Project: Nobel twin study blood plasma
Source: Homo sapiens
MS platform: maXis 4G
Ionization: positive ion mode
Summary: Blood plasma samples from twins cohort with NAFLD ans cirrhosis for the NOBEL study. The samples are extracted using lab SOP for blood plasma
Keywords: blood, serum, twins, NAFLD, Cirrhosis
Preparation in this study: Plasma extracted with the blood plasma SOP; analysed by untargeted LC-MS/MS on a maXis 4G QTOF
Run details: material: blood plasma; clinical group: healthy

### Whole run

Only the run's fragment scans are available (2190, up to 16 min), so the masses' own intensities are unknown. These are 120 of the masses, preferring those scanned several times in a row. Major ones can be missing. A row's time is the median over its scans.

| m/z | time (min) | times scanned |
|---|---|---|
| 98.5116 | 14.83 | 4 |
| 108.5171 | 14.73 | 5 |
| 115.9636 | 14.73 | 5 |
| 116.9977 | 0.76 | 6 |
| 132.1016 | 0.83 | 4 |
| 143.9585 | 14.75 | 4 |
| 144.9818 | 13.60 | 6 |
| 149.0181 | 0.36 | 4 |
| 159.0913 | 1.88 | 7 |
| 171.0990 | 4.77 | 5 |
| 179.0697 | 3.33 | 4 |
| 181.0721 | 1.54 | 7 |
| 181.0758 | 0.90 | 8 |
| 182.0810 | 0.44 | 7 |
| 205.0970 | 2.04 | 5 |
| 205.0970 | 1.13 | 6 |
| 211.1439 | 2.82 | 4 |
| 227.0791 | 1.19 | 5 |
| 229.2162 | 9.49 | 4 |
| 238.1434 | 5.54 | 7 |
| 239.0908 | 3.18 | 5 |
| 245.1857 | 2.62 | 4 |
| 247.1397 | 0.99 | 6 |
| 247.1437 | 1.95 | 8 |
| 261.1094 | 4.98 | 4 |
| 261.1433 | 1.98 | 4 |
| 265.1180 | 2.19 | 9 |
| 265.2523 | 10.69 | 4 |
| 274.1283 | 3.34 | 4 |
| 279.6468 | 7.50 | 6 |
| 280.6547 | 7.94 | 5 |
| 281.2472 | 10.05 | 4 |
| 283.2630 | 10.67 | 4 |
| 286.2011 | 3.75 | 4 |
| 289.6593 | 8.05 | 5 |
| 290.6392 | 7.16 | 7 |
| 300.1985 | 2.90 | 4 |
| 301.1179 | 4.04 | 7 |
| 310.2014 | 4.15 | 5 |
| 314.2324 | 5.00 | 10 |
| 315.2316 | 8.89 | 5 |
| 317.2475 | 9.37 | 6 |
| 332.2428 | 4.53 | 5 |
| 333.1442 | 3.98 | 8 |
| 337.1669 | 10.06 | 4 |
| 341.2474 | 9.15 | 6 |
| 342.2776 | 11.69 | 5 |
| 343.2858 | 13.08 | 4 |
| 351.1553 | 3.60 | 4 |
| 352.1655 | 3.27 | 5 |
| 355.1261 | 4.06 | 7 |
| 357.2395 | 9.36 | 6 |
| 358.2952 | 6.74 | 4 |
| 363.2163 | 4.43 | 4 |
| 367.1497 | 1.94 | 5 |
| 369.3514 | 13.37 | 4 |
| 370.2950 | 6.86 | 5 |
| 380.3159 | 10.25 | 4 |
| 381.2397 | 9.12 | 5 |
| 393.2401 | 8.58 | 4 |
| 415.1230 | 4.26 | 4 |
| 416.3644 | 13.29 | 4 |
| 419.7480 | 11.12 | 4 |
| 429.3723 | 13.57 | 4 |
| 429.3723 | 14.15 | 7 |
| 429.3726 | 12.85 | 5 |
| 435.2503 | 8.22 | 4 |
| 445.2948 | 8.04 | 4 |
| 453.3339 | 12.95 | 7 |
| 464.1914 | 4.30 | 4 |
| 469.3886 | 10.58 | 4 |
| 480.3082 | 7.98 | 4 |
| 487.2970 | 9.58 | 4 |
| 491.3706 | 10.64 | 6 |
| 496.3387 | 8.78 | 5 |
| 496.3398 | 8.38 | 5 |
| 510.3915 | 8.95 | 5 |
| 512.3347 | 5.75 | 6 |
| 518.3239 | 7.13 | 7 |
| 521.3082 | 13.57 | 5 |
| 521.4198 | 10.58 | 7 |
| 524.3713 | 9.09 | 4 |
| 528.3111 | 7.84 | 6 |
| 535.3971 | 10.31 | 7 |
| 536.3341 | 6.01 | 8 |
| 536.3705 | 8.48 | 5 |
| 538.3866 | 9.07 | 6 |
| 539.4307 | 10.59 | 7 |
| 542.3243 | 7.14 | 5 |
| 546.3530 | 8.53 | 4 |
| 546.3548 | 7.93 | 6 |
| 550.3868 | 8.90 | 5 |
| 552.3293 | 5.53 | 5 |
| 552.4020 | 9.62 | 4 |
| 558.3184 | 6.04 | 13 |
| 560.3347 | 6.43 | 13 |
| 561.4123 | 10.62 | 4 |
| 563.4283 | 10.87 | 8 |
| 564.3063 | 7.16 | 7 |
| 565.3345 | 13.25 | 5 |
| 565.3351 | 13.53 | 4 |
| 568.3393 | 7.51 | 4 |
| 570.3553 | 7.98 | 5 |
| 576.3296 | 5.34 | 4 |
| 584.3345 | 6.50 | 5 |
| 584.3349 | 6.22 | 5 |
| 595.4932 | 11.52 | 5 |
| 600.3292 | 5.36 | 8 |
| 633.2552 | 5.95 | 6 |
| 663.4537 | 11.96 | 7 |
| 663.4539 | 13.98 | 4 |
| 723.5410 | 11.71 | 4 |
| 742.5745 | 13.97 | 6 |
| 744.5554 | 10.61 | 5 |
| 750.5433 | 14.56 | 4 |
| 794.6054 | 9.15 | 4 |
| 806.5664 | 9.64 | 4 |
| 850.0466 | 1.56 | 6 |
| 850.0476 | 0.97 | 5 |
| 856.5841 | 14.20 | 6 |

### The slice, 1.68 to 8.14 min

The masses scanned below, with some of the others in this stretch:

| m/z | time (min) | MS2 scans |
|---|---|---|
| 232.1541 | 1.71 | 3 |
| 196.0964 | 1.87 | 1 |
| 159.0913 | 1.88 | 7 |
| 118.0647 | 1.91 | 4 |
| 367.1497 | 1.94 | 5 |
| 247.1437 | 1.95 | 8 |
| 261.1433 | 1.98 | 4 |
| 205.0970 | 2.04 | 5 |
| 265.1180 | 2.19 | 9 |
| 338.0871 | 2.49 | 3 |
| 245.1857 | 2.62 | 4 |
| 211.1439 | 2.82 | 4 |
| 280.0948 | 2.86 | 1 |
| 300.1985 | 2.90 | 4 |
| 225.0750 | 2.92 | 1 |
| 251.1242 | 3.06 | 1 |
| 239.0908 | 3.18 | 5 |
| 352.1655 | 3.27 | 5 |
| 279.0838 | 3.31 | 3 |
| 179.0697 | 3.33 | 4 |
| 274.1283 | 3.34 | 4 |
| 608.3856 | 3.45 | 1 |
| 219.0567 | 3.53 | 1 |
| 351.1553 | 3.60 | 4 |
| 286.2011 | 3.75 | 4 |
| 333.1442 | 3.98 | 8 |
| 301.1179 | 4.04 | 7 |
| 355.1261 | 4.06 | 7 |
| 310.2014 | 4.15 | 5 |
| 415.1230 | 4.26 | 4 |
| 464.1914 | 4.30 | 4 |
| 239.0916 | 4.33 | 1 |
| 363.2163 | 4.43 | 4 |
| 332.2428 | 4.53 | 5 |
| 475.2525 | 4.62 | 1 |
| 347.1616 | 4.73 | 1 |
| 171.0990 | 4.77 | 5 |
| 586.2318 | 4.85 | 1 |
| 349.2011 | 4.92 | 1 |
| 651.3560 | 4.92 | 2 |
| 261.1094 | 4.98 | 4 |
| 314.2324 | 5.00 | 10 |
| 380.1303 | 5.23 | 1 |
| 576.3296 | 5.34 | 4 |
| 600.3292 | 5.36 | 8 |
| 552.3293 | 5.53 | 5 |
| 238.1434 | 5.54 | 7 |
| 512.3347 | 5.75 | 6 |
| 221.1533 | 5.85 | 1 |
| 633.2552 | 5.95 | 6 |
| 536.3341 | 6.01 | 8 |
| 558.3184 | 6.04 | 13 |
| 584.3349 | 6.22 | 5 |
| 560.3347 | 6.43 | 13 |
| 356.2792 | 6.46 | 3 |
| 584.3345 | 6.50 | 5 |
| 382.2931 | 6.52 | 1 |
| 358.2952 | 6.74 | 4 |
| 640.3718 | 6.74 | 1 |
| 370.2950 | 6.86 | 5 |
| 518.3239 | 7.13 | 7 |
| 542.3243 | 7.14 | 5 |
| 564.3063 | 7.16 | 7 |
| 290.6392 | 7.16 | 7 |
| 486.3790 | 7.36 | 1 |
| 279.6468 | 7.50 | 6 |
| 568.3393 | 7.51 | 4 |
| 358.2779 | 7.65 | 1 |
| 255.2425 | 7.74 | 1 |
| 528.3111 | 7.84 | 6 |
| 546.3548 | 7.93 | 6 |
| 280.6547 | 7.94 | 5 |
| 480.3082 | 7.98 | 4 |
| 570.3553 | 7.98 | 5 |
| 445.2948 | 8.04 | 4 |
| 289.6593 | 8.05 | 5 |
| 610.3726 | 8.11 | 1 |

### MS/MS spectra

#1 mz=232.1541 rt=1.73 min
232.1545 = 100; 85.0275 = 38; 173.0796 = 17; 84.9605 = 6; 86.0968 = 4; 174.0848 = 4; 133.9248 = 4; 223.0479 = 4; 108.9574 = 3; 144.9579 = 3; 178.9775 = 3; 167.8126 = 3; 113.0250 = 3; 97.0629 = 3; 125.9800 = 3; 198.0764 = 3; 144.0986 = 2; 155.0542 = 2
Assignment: Ion formula C11H22NO4+; adduct and structure open.
Peak formulas, by exact mass: m/z 232.1545 precursor; m/z 173.0796 C8H13O4+ (loss of C3H9N); m/z 86.0968 C5H12N+ (loss of C6H10O4); m/z 85.0275 C4H5O2+ (loss of C7H17NO2)

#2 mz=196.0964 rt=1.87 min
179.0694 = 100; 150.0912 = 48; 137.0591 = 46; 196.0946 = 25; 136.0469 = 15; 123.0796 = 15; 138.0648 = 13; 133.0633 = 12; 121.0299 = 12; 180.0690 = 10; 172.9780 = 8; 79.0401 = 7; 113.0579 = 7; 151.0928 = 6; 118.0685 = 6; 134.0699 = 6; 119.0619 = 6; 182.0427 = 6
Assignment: Ion C10H14NO3+, likely [M+H]+ of C10H13NO3; structure open. A better scan would help confirm this.
Peak formulas, by exact mass: m/z 196.0946 precursor; m/z 179.0694 C10H11O3+ (loss of NH3); m/z 150.0912 C9H12NO+ (loss of CH2O2); m/z 137.0591 C8H9O2+ (loss of C2H5NO); m/z 133.0633 C9H9O+ (loss of CH5NO2); m/z 123.0796 C8H11O+ (loss of C2H3NO2)

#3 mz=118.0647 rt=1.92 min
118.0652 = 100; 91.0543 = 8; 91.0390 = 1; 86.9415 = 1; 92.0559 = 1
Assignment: Ion formula C8H8N+; adduct and structure open. May be an in-source fragment.
Peak formulas, by exact mass: m/z 118.0652 precursor; m/z 91.0543 C7H7+ (loss of HCN)

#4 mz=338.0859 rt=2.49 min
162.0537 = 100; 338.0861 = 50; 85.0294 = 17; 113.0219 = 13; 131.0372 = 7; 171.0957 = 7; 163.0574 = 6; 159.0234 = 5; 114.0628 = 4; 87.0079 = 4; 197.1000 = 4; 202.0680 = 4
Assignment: Ion formula probably C15H16NO8+.
Peak formulas, by exact mass: m/z 338.0861 precursor; m/z 162.0537 C9H8NO2+ (loss of C6H8O6); m/z 87.0079 C3H3O3+

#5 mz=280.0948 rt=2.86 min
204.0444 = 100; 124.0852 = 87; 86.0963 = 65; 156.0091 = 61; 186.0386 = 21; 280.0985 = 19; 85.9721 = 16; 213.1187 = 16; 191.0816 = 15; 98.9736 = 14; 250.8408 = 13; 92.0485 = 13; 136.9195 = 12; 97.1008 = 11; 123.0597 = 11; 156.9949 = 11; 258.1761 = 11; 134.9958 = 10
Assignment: Low-mass fragments fit 97.1008 C7H13+, 92.0485 C6H6N+, 86.0963 C5H12N+. Often a marker: 86.0963 (leucine or isoleucine immonium); isomers are possible. Formula: undetermined. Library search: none.

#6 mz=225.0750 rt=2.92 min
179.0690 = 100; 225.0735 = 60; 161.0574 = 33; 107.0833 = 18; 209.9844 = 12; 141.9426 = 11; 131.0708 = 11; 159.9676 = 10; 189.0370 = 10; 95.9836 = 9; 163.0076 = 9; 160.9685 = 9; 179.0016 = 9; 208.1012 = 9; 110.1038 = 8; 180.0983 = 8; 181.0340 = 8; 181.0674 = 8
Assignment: Ion formula probably C11H13O5+.
Peak formulas, by exact mass: m/z 225.0735 precursor; m/z 179.0690 C10H11O3+ (loss of CH2O2)

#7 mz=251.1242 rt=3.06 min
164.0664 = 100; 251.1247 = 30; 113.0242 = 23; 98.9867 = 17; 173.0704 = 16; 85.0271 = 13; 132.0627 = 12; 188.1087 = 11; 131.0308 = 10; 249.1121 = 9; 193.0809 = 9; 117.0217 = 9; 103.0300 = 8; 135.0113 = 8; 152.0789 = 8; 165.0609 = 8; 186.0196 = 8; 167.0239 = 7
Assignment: Formula: undetermined. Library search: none.

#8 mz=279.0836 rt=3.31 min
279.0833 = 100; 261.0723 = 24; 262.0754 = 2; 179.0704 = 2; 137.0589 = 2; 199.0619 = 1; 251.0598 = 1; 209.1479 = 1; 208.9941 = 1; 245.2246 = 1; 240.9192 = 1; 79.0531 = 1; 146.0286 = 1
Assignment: Ion formula C12H16NaO6+; adduct and structure open.
Peak formulas, by exact mass: m/z 279.0833 precursor; m/z 261.0723 C12H14NaO5+ (loss of H2O); m/z 179.0704 C10H11O3+ (loss of C2H5NaO3); m/z 137.0589 C8H9O2+ (loss of C4H7NaO4); m/z 79.0531 C6H7+

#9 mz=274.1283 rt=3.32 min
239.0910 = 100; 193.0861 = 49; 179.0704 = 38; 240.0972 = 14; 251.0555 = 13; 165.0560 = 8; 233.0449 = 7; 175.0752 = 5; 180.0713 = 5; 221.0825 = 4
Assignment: Ion C12H20NO6+, likely [M+NH4]+ of C12H16O6; structure open.
Ranked candidates for C12H16O6 [M+NH4]+: CCC(O)c1oc(CCC(=O)O)c(C(=O)O)c1C 0.08; Paralactonic acid D, CC1C=C(CCC(=O)O)C(=O)OC1CCC(=O)O 0.03; other 0.89
Peak formulas, by exact mass: m/z 239.0910 C12H15O5+ (loss of H2O + NH3); m/z 193.0861 C11H13O3+; m/z 179.0704 C10H11O3+; m/z 175.0752 C11H11O2+

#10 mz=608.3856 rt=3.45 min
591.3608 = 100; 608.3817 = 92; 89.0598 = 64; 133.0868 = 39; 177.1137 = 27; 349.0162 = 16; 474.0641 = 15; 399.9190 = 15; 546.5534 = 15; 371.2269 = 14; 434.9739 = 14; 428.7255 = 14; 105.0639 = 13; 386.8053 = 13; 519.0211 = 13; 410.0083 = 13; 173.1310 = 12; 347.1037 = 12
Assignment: Ion formula C26H58NO14+; adduct and structure open. A better scan would help confirm this.

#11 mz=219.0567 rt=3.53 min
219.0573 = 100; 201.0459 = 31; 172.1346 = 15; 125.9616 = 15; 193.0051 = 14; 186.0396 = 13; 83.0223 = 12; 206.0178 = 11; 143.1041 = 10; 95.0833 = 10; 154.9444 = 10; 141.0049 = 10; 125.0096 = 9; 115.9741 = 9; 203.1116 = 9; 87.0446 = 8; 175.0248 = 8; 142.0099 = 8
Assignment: Precursor loses H2O to 201.0459. Formula: undetermined. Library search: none.

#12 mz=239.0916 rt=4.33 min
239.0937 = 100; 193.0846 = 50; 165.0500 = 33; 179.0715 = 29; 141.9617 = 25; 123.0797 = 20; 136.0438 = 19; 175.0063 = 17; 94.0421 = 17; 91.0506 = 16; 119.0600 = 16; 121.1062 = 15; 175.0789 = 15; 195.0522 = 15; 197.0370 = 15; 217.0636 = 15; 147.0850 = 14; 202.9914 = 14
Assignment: Precursor loses CH2O2 to 193.0846. Low-mass fragments fit 123.0797 C8H11O+, 119.0600 C7H7N2+. Formula: undetermined. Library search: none.

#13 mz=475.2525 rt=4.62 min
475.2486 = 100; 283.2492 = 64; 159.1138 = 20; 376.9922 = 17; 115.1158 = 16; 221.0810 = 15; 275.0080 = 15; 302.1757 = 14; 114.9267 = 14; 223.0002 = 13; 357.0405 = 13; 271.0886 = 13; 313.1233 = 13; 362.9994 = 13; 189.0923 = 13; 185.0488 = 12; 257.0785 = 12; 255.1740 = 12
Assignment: Formula: undetermined. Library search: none.

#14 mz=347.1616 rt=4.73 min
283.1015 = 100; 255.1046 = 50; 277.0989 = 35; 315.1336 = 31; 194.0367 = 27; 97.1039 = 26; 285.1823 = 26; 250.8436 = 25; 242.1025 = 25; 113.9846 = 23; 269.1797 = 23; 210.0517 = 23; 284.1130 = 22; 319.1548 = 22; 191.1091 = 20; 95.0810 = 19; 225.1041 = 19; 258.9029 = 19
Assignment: Precursor loses CH4O to 315.1336. Formula: undetermined. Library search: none.

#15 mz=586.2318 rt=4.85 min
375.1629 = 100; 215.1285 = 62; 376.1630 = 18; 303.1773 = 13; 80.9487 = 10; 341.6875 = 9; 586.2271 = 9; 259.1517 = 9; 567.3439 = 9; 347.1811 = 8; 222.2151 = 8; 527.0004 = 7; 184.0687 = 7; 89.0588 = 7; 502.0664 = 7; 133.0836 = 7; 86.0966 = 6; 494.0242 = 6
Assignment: Low-mass fragments fit 89.0588 C4H9O2+, 86.0966 C5H12N+. Formula: undetermined. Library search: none.

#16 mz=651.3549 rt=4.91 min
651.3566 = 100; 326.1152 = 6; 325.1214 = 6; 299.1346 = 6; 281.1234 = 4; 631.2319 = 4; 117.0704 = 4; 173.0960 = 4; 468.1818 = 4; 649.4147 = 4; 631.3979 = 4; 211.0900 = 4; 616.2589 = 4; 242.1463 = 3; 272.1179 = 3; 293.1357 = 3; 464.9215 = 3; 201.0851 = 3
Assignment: Ion formula probably C29H56NaO14+. Another ion of the same compound would help confirm this.

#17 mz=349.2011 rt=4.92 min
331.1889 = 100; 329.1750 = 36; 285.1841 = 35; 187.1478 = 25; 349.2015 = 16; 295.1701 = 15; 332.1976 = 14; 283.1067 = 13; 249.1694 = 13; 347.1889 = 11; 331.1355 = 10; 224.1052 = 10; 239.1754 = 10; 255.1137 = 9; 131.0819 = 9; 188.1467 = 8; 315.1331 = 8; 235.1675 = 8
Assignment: Ion formula probably C20H29O5+.
Peak formulas, by exact mass: m/z 349.2015 precursor; m/z 332.1976 C20H28O4+•; m/z 331.1889 C20H27O4+ (loss of H2O); m/z 285.1841 C19H25O2+ (loss of CH2O2 + H2O); m/z 249.1694 C12H25O5+ (loss of C8H4); m/z 235.1675 C15H23O2+ (loss of C5H6O3); m/z 187.1478 C14H19+ (loss of C6H10O5)

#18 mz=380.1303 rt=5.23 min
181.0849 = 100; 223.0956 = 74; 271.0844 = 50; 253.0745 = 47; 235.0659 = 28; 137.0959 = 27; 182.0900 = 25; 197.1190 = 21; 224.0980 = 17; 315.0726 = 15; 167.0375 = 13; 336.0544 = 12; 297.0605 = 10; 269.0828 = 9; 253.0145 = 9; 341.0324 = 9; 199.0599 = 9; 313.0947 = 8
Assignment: Low-mass fragments fit 137.0959 C9H13O+. Formula: undetermined. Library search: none.

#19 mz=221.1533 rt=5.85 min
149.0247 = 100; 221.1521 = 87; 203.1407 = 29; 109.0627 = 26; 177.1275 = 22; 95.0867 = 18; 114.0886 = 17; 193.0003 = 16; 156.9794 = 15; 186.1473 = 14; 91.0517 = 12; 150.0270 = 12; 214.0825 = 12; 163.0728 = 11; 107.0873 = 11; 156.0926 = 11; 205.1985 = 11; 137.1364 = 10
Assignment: Ion formula probably C14H21O2+. Much of the strong signal is not assigned to this ion.

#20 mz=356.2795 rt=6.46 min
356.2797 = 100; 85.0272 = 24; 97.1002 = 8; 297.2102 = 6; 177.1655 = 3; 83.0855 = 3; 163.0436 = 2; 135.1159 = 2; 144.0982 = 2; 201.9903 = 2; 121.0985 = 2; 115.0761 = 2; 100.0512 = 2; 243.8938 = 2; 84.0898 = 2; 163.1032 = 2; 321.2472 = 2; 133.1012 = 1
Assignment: Ion formula C20H38NO4+; adduct and structure open. Likely class: Fatty Acyls.
Peak formulas, by exact mass: m/z 356.2797 precursor; m/z 135.1159 C10H15+; m/z 133.1012 C10H13+; m/z 97.1002 C7H13+; m/z 85.0272 C4H5O2+; m/z 83.0855 C6H11+

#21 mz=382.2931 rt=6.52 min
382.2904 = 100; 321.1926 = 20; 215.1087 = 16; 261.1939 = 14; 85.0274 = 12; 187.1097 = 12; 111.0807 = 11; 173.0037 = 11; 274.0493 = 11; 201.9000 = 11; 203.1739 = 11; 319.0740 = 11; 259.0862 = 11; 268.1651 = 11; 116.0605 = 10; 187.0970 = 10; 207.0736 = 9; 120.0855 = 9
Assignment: Formula: undetermined. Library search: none.

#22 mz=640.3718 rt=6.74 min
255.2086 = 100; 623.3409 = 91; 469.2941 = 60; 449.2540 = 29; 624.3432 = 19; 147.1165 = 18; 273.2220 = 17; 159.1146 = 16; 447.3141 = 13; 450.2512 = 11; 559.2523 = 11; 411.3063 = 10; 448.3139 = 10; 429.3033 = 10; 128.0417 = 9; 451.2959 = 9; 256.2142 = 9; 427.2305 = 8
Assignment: Low-mass fragments fit 147.1165 C11H15+. Formula: undetermined. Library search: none.

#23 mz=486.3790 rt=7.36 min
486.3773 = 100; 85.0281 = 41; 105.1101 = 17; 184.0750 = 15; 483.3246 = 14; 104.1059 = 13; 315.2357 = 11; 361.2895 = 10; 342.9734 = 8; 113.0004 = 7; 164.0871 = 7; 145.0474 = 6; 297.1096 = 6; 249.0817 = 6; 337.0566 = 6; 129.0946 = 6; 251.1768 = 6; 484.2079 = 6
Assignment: Low-mass fragments fit 85.0281 C4H5O2+. Formula: undetermined. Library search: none.

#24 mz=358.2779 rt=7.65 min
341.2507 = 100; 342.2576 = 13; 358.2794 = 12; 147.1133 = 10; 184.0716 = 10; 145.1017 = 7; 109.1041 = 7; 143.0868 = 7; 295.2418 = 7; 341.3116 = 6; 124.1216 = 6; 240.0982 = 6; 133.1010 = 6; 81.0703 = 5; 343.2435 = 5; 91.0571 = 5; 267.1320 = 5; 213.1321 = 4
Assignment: Ion formula probably C20H40NO2S+. A better scan would help confirm this.
Peak formulas, by exact mass: m/z 358.2794 precursor; m/z 341.2507 C20H37O2S+ (loss of NH3); m/z 133.1010 C10H13+; m/z 91.0571 C4H11S+; m/z 81.0703 C6H9+

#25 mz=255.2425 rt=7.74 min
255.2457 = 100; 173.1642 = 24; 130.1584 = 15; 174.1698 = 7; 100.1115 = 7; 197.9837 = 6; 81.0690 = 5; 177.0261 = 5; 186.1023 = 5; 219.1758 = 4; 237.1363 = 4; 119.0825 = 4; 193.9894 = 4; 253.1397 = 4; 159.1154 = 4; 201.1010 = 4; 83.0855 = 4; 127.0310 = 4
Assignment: Low-mass fragments fit 173.1642 C9H21N2O+, 130.1584 C8H20N+, 100.1115 C6H14N+, 83.0855 C6H11+. Tentative formulas, best first: C15H31N2O+, score 0.10. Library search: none.

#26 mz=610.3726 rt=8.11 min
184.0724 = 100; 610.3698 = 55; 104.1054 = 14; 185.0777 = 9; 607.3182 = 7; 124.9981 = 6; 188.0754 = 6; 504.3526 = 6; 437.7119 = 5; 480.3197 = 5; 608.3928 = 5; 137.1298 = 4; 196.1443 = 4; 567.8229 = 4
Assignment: Ion C29H57NO10P+, likely [M+H]+ of C29H56NO10P; structure open. A better scan would help confirm this.

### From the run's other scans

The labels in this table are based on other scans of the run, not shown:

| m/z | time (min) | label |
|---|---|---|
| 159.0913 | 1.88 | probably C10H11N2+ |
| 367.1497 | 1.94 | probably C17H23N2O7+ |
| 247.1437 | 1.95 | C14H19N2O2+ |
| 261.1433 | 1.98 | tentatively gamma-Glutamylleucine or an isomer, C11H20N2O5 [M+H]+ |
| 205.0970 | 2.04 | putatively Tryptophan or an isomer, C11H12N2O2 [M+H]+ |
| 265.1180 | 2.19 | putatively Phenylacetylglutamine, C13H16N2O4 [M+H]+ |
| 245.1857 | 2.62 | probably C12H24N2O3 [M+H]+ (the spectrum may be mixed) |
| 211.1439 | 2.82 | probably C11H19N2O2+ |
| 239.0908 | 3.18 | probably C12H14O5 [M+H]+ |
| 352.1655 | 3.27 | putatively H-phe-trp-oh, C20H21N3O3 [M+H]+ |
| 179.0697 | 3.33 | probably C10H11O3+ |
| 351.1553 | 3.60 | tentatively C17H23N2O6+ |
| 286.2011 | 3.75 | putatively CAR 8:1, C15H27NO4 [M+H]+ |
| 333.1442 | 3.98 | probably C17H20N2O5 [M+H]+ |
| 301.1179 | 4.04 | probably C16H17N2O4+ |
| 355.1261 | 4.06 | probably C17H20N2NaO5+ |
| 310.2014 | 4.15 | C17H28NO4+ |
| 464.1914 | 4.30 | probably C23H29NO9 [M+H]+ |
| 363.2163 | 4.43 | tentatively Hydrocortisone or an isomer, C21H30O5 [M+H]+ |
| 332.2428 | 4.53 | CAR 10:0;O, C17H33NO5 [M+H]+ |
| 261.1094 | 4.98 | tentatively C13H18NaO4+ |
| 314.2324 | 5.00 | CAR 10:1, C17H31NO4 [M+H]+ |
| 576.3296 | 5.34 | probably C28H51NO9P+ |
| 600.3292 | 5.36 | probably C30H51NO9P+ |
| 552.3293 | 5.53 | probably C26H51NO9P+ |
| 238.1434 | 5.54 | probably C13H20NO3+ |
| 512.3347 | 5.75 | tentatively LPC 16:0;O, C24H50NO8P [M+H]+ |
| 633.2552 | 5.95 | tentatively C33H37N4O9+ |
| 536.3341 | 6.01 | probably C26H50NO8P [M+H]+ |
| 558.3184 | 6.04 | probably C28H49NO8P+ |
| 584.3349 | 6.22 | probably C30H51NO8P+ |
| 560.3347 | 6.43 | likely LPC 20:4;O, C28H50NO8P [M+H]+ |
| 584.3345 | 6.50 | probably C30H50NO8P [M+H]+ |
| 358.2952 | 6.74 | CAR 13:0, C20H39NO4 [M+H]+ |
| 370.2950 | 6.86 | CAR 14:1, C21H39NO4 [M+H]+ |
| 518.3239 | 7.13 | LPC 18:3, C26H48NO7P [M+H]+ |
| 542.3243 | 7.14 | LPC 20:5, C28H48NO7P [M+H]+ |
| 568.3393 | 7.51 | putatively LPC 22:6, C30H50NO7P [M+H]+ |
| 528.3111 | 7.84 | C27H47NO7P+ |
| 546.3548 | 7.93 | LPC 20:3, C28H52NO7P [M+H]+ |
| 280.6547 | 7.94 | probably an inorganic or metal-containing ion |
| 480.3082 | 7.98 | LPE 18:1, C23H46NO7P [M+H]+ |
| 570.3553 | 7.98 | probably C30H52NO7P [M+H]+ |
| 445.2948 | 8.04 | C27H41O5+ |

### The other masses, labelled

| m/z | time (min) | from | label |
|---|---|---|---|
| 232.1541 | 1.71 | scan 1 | C11H22NO4+ |
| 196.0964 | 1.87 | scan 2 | probably C10H13NO3 [M+H]+ |
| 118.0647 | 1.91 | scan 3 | C8H8N+ |
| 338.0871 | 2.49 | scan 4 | tentatively C15H16NO8+ |
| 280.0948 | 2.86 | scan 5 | no label |
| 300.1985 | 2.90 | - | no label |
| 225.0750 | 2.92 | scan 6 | tentatively C11H13O5+ |
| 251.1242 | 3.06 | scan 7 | no label |
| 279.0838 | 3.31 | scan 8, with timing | probably [M+Na]+ of the molecule that gives 274.1283 (C12H16O6) |
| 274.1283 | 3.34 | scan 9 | probably C12H16O6 [M+NH4]+ |
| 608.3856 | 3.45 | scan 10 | probably C26H58NO14+ |
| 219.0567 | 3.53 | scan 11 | no label |
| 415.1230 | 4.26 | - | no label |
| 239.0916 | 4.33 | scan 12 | no label |
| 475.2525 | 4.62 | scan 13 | no label |
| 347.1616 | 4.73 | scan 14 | no label |
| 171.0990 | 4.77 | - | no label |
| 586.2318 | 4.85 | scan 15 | no label |
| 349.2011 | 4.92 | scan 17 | tentatively C20H29O5+ |
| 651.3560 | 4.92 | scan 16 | tentatively C29H56NaO14+ |
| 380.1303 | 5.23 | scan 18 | no label |
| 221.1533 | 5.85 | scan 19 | tentatively C14H21O2+ (the spectrum may be mixed) |
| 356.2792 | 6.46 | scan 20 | C20H38NO4+ |
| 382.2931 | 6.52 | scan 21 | no label |
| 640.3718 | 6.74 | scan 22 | no label |
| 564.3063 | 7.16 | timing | probably [M+Na]+ of the molecule that gives 542.3243 (LPC 20:5) |
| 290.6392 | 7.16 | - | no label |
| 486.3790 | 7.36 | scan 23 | no label |
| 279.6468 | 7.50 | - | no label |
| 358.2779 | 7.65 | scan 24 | tentatively C20H40NO2S+ |
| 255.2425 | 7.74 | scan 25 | no label |
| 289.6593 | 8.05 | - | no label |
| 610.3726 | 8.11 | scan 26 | probably C29H56NO10P [M+H]+ |

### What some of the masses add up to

- At 3.34 min, 2 masses probably come from one molecule, C12H16O6: 274.1283 [M+NH4]+ and 279.0838 [M+Na]+.
- At 7.14 min, 2 masses probably come from one molecule, LPC 20:5 (C28H48NO7P): 542.3243 [M+H]+ and 564.3063 [M+Na]+.